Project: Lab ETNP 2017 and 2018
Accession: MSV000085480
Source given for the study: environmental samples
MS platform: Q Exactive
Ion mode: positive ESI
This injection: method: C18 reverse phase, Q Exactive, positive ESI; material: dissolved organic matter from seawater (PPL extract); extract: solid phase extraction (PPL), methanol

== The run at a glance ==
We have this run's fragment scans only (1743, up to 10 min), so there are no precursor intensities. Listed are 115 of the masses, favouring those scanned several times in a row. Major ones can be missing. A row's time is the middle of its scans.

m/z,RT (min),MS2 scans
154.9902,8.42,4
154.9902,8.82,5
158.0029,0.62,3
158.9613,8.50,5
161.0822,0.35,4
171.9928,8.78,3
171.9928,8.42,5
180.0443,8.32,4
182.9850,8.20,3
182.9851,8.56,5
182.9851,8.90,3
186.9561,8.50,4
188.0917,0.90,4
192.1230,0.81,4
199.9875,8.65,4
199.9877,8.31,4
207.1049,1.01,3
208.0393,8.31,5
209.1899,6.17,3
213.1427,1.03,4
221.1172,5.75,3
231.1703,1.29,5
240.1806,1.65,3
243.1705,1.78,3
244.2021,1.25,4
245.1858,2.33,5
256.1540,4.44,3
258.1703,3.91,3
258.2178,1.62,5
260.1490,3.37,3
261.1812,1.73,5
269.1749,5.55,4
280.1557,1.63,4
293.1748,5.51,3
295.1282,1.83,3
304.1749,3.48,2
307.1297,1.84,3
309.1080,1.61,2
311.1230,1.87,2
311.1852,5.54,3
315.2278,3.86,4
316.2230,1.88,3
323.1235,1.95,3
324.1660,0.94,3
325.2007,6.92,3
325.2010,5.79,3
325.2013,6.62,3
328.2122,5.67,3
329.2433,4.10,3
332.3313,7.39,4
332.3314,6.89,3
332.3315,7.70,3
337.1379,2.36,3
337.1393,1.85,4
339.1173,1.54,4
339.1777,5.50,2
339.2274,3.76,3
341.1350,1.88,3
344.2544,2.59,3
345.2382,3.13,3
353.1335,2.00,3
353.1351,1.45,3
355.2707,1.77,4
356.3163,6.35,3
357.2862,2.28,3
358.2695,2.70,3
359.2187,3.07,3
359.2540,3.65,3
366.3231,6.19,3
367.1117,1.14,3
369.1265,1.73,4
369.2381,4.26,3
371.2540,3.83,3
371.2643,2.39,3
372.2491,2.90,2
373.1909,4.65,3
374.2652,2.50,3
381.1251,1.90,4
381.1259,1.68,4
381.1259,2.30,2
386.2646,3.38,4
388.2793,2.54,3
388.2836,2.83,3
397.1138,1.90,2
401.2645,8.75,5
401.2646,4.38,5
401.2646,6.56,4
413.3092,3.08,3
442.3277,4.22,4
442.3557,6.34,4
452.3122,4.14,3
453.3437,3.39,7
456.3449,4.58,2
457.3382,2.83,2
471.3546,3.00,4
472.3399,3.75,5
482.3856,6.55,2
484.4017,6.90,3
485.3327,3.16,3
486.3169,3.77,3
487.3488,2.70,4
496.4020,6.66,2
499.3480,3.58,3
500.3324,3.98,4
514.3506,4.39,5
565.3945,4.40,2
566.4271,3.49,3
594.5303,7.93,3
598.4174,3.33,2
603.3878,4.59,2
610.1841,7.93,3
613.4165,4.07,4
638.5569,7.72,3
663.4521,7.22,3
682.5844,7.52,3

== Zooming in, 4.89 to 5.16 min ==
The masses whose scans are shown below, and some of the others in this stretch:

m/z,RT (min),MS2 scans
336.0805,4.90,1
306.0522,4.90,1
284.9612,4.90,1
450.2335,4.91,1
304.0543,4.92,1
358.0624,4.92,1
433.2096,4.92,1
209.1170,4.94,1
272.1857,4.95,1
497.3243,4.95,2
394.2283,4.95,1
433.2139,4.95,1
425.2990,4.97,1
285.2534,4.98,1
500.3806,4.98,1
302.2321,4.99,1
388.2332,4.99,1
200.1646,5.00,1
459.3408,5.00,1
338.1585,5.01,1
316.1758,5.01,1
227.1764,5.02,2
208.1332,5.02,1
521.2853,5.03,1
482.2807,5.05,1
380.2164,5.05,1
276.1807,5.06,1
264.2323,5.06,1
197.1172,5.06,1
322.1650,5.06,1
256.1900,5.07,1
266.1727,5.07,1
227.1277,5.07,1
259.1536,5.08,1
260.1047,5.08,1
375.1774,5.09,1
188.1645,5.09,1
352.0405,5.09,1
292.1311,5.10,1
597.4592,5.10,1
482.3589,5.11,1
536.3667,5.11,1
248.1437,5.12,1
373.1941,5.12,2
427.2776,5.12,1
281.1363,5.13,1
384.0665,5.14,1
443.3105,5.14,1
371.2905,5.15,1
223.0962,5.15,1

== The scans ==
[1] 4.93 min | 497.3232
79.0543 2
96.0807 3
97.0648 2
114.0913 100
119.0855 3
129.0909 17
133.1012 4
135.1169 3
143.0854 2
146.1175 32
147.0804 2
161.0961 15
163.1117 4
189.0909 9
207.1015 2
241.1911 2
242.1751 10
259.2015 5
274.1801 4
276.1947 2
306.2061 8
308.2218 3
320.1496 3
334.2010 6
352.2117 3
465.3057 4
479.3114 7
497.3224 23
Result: Formula candidates: C26H45N2O7+ 0.64. If right, neutral C26H44N2O7, [M+H]+. Assuming C26H45N2O7+: assigned product ions: 479.3114 C26H43N2O6+, 334.2010 C19H28NO4+, 306.2061 C18H28NO3+, 259.2015 C13H27N2O3+, 242.1751 C13H24NO3+, 189.0909 C12H13O2+, 163.1117 C11H15O+, 161.0961 C11H13O+, 146.1175 C7H16NO2+, 129.0909 C7H13O2+, 114.0913 C6H12NO+.

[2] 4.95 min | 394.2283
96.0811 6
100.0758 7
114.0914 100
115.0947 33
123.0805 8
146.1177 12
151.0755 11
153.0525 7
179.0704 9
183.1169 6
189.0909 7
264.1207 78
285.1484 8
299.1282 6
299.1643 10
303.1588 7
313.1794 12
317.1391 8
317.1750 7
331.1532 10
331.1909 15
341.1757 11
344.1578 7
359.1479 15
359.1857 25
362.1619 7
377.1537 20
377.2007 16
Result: Losses from the precursor: NH3 to 377.2007. Fragments with one fitting formula: 146.1177 C7H16NO2+, 123.0805 C8H11O+, 114.0914 C6H12NO+, 100.0758 C5H10NO+, 96.0811 C6H10N+.

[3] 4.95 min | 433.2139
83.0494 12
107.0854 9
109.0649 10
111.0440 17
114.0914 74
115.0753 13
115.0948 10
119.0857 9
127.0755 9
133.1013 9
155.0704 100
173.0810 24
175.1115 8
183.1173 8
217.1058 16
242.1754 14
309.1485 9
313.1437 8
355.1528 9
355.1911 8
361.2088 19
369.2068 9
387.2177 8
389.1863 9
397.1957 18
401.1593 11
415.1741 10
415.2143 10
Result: Fragments with one fitting formula: 155.0704 C8H11O3+, 133.1013 C10H13+, 127.0755 C7H11O2+, 119.0857 C9H11+, 115.0753 C6H11O2+, 114.0914 C6H12NO+, 111.0440 C6H7O2+, 109.0649 C7H9O+, 107.0854 C8H11+, 83.0494 C5H7O+.

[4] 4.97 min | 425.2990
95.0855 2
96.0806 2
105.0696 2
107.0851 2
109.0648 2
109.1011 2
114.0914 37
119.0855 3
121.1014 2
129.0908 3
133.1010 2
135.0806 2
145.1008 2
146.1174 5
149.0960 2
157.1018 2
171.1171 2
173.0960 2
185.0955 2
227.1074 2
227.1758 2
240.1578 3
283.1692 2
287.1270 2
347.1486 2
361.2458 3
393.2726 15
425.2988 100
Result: Losses from the precursor: CH4O to 393.2726. Fragments with one fitting formula: 171.1171 C13H15+, 145.1008 C11H13+, 135.0806 C9H11O+, 121.1014 C9H13+, 119.0855 C9H11+, 114.0914 C6H12NO+, 107.0851 C8H11+, 95.0855 C7H11+.

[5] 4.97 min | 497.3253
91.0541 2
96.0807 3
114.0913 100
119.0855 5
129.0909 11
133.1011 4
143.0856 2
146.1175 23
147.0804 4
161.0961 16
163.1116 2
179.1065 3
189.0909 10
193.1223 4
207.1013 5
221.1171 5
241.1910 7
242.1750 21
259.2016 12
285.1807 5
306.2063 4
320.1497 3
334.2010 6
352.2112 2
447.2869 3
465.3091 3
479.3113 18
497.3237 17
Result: Fragments with one fitting formula: 146.1175 C7H16NO2+, 129.0909 C7H13O2+, 114.0913 C6H12NO+.

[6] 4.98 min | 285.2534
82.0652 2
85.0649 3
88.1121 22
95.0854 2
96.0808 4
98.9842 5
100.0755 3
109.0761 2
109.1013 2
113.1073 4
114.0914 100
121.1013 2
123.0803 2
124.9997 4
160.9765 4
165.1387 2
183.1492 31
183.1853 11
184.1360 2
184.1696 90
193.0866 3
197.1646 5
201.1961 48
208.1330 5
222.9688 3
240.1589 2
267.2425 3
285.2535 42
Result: C16H33N2O2+; most likely C16H32N2O2 as [M+H]+. No structure assigned. Estimated probability 0.95. Class: Fatty Acyls.
Peak assignments: 88.1121 C5H14N+; 96.0808 C6H10N+; 114.0914 C6H12NO+; 183.1492 C10H19N2O+; 183.1853 C11H23N2+; 184.1696 C11H22NO+; 197.1646 C11H21N2O+; 201.1961 C11H25N2O+; 285.2535 C16H33N2O2+ precursor
Possible structures for C16H32N2O2 [M+H]+ (probability): CCCCCNC(=O)CCCCCNC(=O)CCCC (in silico), p=0.10; other, p=0.90

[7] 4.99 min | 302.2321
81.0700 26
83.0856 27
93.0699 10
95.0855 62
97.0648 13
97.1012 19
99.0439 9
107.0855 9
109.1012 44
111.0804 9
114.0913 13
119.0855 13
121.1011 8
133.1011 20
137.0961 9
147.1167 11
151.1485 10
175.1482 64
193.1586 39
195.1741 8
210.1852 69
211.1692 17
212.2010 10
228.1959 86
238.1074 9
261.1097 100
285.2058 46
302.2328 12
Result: The ion is C16H32NO4+. Estimated probability 0.93.
Peak assignments: 81.0700 C6H9+; 83.0856 C6H11+; 93.0699 C7H9+; 95.0855 C7H11+; 97.0648 C6H9O+; 97.1012 C7H13+; 99.0439 C5H7O2+; 107.0855 C8H11+; 109.1012 C8H13+; 111.0804 C7H11O+; 119.0855 C9H11+; 121.1011 C9H13+; 133.1011 C10H13+; 137.0961 C9H13O+; 147.1167 C11H15+; 151.1485 C11H19+; 175.1482 C13H19+; 193.1586 C13H21O+; 195.1741 C13H23O+; 210.1852 C13H24NO+; 211.1692 C13H23O2+; 212.2010 C13H26NO+; 228.1959 C13H26NO2+; 285.2058 C16H29O4+; 302.2328 C16H32NO4+ precursor

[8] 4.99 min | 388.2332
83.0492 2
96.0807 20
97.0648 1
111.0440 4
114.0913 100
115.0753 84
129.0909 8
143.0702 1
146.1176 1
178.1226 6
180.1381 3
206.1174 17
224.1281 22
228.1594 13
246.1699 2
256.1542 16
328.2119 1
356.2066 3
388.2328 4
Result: The ion is C19H34NO7+. Estimated probability 0.99.
Peak assignments: 96.0807 C6H10N+; 111.0440 C6H7O2+; 114.0913 C6H12NO+; 115.0753 C6H11O2+; 129.0909 C7H13O2+; 178.1226 C11H16NO+; 206.1174 C12H16NO2+; 224.1281 C12H18NO3+; 228.1594 C12H22NO3+; 256.1542 C13H22NO4+; 388.2328 C19H34NO7+ precursor

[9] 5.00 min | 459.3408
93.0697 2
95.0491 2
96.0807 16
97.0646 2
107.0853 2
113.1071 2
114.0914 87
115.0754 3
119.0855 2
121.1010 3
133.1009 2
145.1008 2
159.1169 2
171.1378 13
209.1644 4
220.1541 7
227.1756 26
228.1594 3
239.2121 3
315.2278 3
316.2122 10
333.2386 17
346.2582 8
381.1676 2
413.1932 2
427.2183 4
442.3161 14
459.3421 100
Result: Formula candidates: C24H47N2O6+ 0.72. Assuming C24H47N2O6+: assigned product ions: 442.3161 C24H44NO6+, 346.2582 C18H36NO5+, 333.2386 C16H33N2O5+, 316.2122 C16H30NO5+, 227.1756 C12H23N2O2+, 220.1541 C10H22NO4+, 209.1644 C12H21N2O+, 171.1378 C10H19O2+, 114.0914 C6H12NO+, 96.0807 C6H10N+.

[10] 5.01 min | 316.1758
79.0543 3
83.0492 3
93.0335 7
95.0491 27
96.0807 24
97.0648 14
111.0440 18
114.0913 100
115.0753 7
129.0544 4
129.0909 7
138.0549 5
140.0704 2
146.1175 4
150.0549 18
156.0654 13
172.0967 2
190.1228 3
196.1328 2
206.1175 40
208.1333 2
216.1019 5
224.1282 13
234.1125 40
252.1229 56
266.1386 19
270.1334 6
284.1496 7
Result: Ion formula probably C15H26NO6+. Estimated probability 0.81.
Peak assignments: 93.0335 C6H5O+; 95.0491 C6H7O+; 96.0807 C6H10N+; 97.0648 C6H9O+; 111.0440 C6H7O2+; 114.0913 C6H12NO+; 115.0753 C6H11O2+; 129.0909 C7H13O2+; 138.0549 C7H8NO2+; 146.1175 C7H16NO2+; 150.0549 C8H8NO2+; 156.0654 C7H10NO3+; 206.1175 C12H16NO2+; 216.1019 C13H14NO2+; 224.1282 C12H18NO3+; 234.1125 C13H16NO3+; 252.1229 C13H18NO4+; 266.1386 C14H20NO4+; 270.1334 C13H20NO5+; 284.1496 C14H22NO5+

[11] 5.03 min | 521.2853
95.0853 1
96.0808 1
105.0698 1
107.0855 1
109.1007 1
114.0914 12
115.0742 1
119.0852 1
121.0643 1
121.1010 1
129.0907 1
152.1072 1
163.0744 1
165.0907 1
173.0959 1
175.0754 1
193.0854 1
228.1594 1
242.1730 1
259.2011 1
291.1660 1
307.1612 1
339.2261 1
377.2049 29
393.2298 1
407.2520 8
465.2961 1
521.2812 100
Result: Fragments with one fitting formula: 121.1010 C9H13+, 114.0914 C6H12NO+.

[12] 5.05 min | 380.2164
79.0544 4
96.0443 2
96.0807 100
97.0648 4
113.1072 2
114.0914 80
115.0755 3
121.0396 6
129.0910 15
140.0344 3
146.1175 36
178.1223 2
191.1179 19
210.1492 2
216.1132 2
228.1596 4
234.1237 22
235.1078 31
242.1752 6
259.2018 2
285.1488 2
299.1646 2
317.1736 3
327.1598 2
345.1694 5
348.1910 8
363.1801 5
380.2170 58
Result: C19H30N3O5+; most likely C19H29N3O5 as [M+H]+. No structure assigned. Estimated probability 0.99.
Peak assignments: 96.0807 C6H10N+; 114.0914 C6H12NO+; 121.0396 C6H5N2O+; 129.0910 C7H13O2+; 146.1175 C7H16NO2+; 191.1179 C11H15N2O+; 234.1237 C12H16N3O2+; 235.1078 C12H15N2O3+; 242.1752 C13H24NO3+; 348.1910 C18H26N3O4+; 380.2170 C19H30N3O5+ precursor

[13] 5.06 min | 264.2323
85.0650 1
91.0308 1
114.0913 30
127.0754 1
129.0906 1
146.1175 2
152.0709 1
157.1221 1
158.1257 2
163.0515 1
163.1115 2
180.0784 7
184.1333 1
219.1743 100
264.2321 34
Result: C17H30NO+; most likely C17H29NO as [M+H]+. No structure assigned. Estimated probability 0.85.
Peak assignments: 114.0913 C6H12NO+; 219.1743 C15H23O+; 264.2321 C17H30NO+ precursor
Possible structures for C17H29NO [M+H]+ (probability): CN(C)Cc1cc(C(C)(C)C)c(O)c(C(C)(C)C)c1, p=0.21; 2,4-ditert-butyl-6-[(dimethylamino)methyl]phenol, CN(C)Cc1cc(C(C)(C)C)cc(C(C)(C)C)c1O, p=0.06; 2,6-ditert-butyl-4-(ethylaminomethyl)phenol, CCNCc1cc(C(C)(C)C)c(O)c(C(C)(C)C)c1, p=0.05; other, p=0.68

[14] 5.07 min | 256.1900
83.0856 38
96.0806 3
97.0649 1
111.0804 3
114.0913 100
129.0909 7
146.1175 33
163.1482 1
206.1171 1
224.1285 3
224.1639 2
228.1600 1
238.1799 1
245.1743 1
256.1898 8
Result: C14H26NO3+; most likely C14H25NO3 as [M+H]+. No structure assigned. Estimated probability 0.75.
Peak assignments: 83.0856 C6H11+; 114.0913 C6H12NO+; 129.0909 C7H13O2+; 146.1175 C7H16NO2+; 256.1898 C14H26NO3+ precursor

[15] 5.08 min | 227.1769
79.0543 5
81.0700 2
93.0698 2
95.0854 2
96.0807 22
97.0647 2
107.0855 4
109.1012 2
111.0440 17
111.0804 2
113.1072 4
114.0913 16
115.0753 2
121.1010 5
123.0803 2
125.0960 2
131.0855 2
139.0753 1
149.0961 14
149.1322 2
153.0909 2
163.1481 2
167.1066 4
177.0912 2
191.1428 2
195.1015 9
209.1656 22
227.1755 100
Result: Possibly a dimer of the ion at 114.0913. Losses from the precursor: H2O to 209.1656. Fragments with one fitting formula: 163.1481 C12H19+, 149.1322 C11H17+, 123.0803 C8H11O+, 121.1010 C9H13+, 115.0753 C6H11O2+, 114.0913 C6H12NO+, 113.1072 C6H13N2+, 111.0804 C7H11O+, 111.0440 C6H7O2+, 109.1012 C8H13+, 107.0855 C8H11+, 97.0647 C6H9O+, 96.0807 C6H10N+, 95.0854 C7H11+, 93.0698 C7H9+, 81.0700 C6H9+, 79.0543 C6H7+.

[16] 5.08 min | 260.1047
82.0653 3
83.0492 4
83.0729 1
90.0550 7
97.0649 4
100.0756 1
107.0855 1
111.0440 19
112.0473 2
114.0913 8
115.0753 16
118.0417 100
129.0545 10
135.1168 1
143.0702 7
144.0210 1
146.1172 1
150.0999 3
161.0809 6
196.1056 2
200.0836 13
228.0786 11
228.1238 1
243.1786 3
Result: Losses from the precursor: CH4O to 228.0786, C2H4O2 to 200.0836. Formula candidates: C11H19NO4P+ 0.57. Assuming C11H19NO4P+: peaks explained: 228.0786 C10H15NO3P+, 114.0913 C6H12NO+.

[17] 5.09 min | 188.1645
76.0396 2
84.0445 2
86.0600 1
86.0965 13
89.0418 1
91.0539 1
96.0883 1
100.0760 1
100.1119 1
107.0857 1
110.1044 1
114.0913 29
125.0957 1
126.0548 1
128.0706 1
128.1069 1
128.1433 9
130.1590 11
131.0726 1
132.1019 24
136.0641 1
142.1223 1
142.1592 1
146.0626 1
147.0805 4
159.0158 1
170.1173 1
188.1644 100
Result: C10H22NO2+; most likely C10H21NO2 as [M+H]+. No structure assigned. Estimated probability 0.95.
Peak assignments: 76.0396 C2H6NO2+; 84.0445 C4H6NO+; 86.0965 C5H12N+; 100.1119 C6H14N+; 114.0913 C6H12NO+; 128.1069 C7H14NO+; 128.1433 C8H18N+; 130.1590 C8H20N+; 132.1019 C6H14NO2+; 188.1644 C10H22NO2+ precursor
Possible structures for C10H21NO2 [M+H]+ (probability): N,N-dibutyl-2-hydroxyacetamide, CCCCN(CCCC)C(=O)CO, p=0.41; other, p=0.59

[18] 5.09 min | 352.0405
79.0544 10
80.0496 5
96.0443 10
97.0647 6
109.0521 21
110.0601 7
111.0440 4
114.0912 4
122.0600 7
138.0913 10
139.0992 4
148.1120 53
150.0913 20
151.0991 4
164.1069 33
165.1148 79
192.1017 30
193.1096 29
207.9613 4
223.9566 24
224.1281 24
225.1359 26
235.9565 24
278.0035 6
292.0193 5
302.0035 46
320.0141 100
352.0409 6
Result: Losses from the precursor: CH4O to 320.0141. Fragments with one fitting formula: 150.0913 C9H12NO+, 148.1120 C10H14N+, 138.0913 C8H12NO+, 122.0600 C7H8NO+, 110.0601 C6H8NO+, 97.0647 C6H9O+, 96.0443 C5H6NO+, 79.0544 C6H7+. Formula candidates: C16H15ClNO4S+ 0.08.

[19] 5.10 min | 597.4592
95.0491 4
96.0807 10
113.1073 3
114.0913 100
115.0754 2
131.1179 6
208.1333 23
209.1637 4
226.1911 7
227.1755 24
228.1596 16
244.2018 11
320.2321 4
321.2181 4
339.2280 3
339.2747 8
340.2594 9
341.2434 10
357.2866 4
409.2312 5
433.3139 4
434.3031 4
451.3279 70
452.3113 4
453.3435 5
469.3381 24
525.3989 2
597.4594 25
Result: Ion formula probably C32H61N4O6+. Estimated probability 0.84.
Peak assignments: 96.0807 C6H10N+; 114.0913 C6H12NO+; 131.1179 C6H15N2O+; 208.1333 C12H18NO2+; 226.1911 C12H24N3O+; 227.1755 C12H23N2O2+; 228.1596 C12H22NO3+; 244.2018 C12H26N3O2+; 320.2321 C18H30N3O2+; 339.2747 C18H35N4O2+; 340.2594 C18H34N3O3+; 341.2434 C18H33N2O4+; 357.2866 C18H37N4O3+; 451.3279 C24H43N4O4+; 453.3435 C24H45N4O4+; 469.3381 C24H45N4O5+; 597.4594 C32H61N4O6+ precursor

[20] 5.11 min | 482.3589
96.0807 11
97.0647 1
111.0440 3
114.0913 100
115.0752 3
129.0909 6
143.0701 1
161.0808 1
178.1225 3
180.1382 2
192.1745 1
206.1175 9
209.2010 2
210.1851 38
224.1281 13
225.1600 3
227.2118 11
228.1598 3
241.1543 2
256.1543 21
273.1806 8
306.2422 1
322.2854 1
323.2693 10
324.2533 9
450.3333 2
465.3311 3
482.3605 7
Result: The ion is C26H48N3O5+. Estimated probability 0.95.
Peak assignments: 96.0807 C6H10N+; 114.0913 C6H12NO+; 129.0909 C7H13O2+; 206.1175 C12H16NO2+; 210.1851 C13H24NO+; 224.1281 C12H18NO3+; 227.2118 C13H27N2O+; 256.1543 C13H22NO4+; 273.1806 C13H25N2O4+; 323.2693 C19H35N2O2+; 324.2533 C19H34NO3+; 482.3605 C26H48N3O5+ precursor

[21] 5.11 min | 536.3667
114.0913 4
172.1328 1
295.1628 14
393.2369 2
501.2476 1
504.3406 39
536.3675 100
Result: Losses from the precursor: CH4O to 504.3406. Fragments with one fitting formula: 114.0913 C6H12NO+.

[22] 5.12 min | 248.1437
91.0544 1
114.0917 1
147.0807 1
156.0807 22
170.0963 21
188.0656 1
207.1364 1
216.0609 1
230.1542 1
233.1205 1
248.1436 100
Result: C18H18N+; most likely C18H17N as [M+H]+. No structure assigned. Estimated probability 0.90.
Peak assignments: 156.0807 C11H10N+; 170.0963 C12H12N+; 248.1436 C18H18N+ precursor

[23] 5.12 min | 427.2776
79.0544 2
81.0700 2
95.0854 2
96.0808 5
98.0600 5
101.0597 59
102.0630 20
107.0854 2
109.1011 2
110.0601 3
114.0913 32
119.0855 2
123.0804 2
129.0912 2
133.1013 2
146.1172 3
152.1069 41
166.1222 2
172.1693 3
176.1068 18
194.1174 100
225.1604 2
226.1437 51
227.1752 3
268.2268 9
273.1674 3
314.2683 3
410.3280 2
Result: Fragments with one fitting formula: 152.1069 C9H14NO+, 114.0913 C6H12NO+, 101.0597 C5H9O2+, 98.0600 C5H8NO+.

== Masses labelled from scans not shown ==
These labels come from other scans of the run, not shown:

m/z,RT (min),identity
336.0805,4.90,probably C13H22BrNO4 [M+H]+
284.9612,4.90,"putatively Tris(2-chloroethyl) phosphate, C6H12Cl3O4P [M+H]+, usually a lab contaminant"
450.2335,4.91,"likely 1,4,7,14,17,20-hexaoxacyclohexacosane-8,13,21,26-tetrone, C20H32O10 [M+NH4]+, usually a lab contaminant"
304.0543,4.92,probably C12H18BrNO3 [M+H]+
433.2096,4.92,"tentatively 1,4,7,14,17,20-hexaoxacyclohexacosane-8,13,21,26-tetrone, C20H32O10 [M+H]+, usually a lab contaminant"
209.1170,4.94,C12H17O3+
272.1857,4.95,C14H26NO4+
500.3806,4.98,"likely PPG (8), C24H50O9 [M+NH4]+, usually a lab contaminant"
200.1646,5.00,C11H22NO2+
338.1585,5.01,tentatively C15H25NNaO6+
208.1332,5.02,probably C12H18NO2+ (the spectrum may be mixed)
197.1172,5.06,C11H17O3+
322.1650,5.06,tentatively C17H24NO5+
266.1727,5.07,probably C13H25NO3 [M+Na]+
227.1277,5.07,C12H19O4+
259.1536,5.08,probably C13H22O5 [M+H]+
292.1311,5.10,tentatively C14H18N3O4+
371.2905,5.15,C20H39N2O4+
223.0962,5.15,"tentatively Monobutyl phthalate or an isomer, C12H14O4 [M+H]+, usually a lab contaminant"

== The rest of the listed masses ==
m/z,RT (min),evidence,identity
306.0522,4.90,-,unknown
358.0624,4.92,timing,probably [M+Na]+ of the molecule that gives 336.0805 (C13H22BrNO4)
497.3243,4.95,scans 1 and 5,unknown
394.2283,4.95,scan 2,unknown
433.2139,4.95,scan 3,unknown
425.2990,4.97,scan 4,unknown
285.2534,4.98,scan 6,probably C16H32N2O2 [M+H]+
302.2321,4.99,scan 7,C16H32NO4+
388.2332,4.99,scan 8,C19H34NO7+
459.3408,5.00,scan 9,unknown
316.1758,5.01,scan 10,tentatively C15H26NO6+
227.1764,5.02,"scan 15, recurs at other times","unknown (perhaps background, or a peak's tail)"
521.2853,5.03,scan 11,unknown
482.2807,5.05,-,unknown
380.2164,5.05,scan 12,probably C19H29N3O5 [M+H]+
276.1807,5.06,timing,probably [M+NH4]+ of the molecule that gives 259.1536 (C13H22O5)
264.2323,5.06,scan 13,probably C17H29NO [M+H]+
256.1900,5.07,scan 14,probably C14H25NO3 [M+H]+
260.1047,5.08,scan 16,unknown
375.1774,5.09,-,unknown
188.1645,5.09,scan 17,probably C10H21NO2 [M+H]+
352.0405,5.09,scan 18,unknown
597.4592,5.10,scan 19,tentatively C32H61N4O6+
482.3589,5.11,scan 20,C26H48N3O5+
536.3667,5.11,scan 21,unknown
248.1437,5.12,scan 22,probably C18H17N [M+H]+
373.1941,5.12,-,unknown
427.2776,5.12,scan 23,unknown
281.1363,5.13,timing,probably [M+Na]+ of the molecule that gives 259.1536 (C13H22O5)
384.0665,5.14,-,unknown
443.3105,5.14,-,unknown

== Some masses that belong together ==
- At 4.90 min, 2 masses probably come from one molecule, C13H22BrNO4: 336.0805 [M+H]+ and 358.0624 [M+Na]+.
- At 5.08 min, 3 masses probably come from one molecule, C13H22O5: 259.1536 [M+H]+, 281.1363 [M+Na]+ and 276.1807 [M+NH4]+.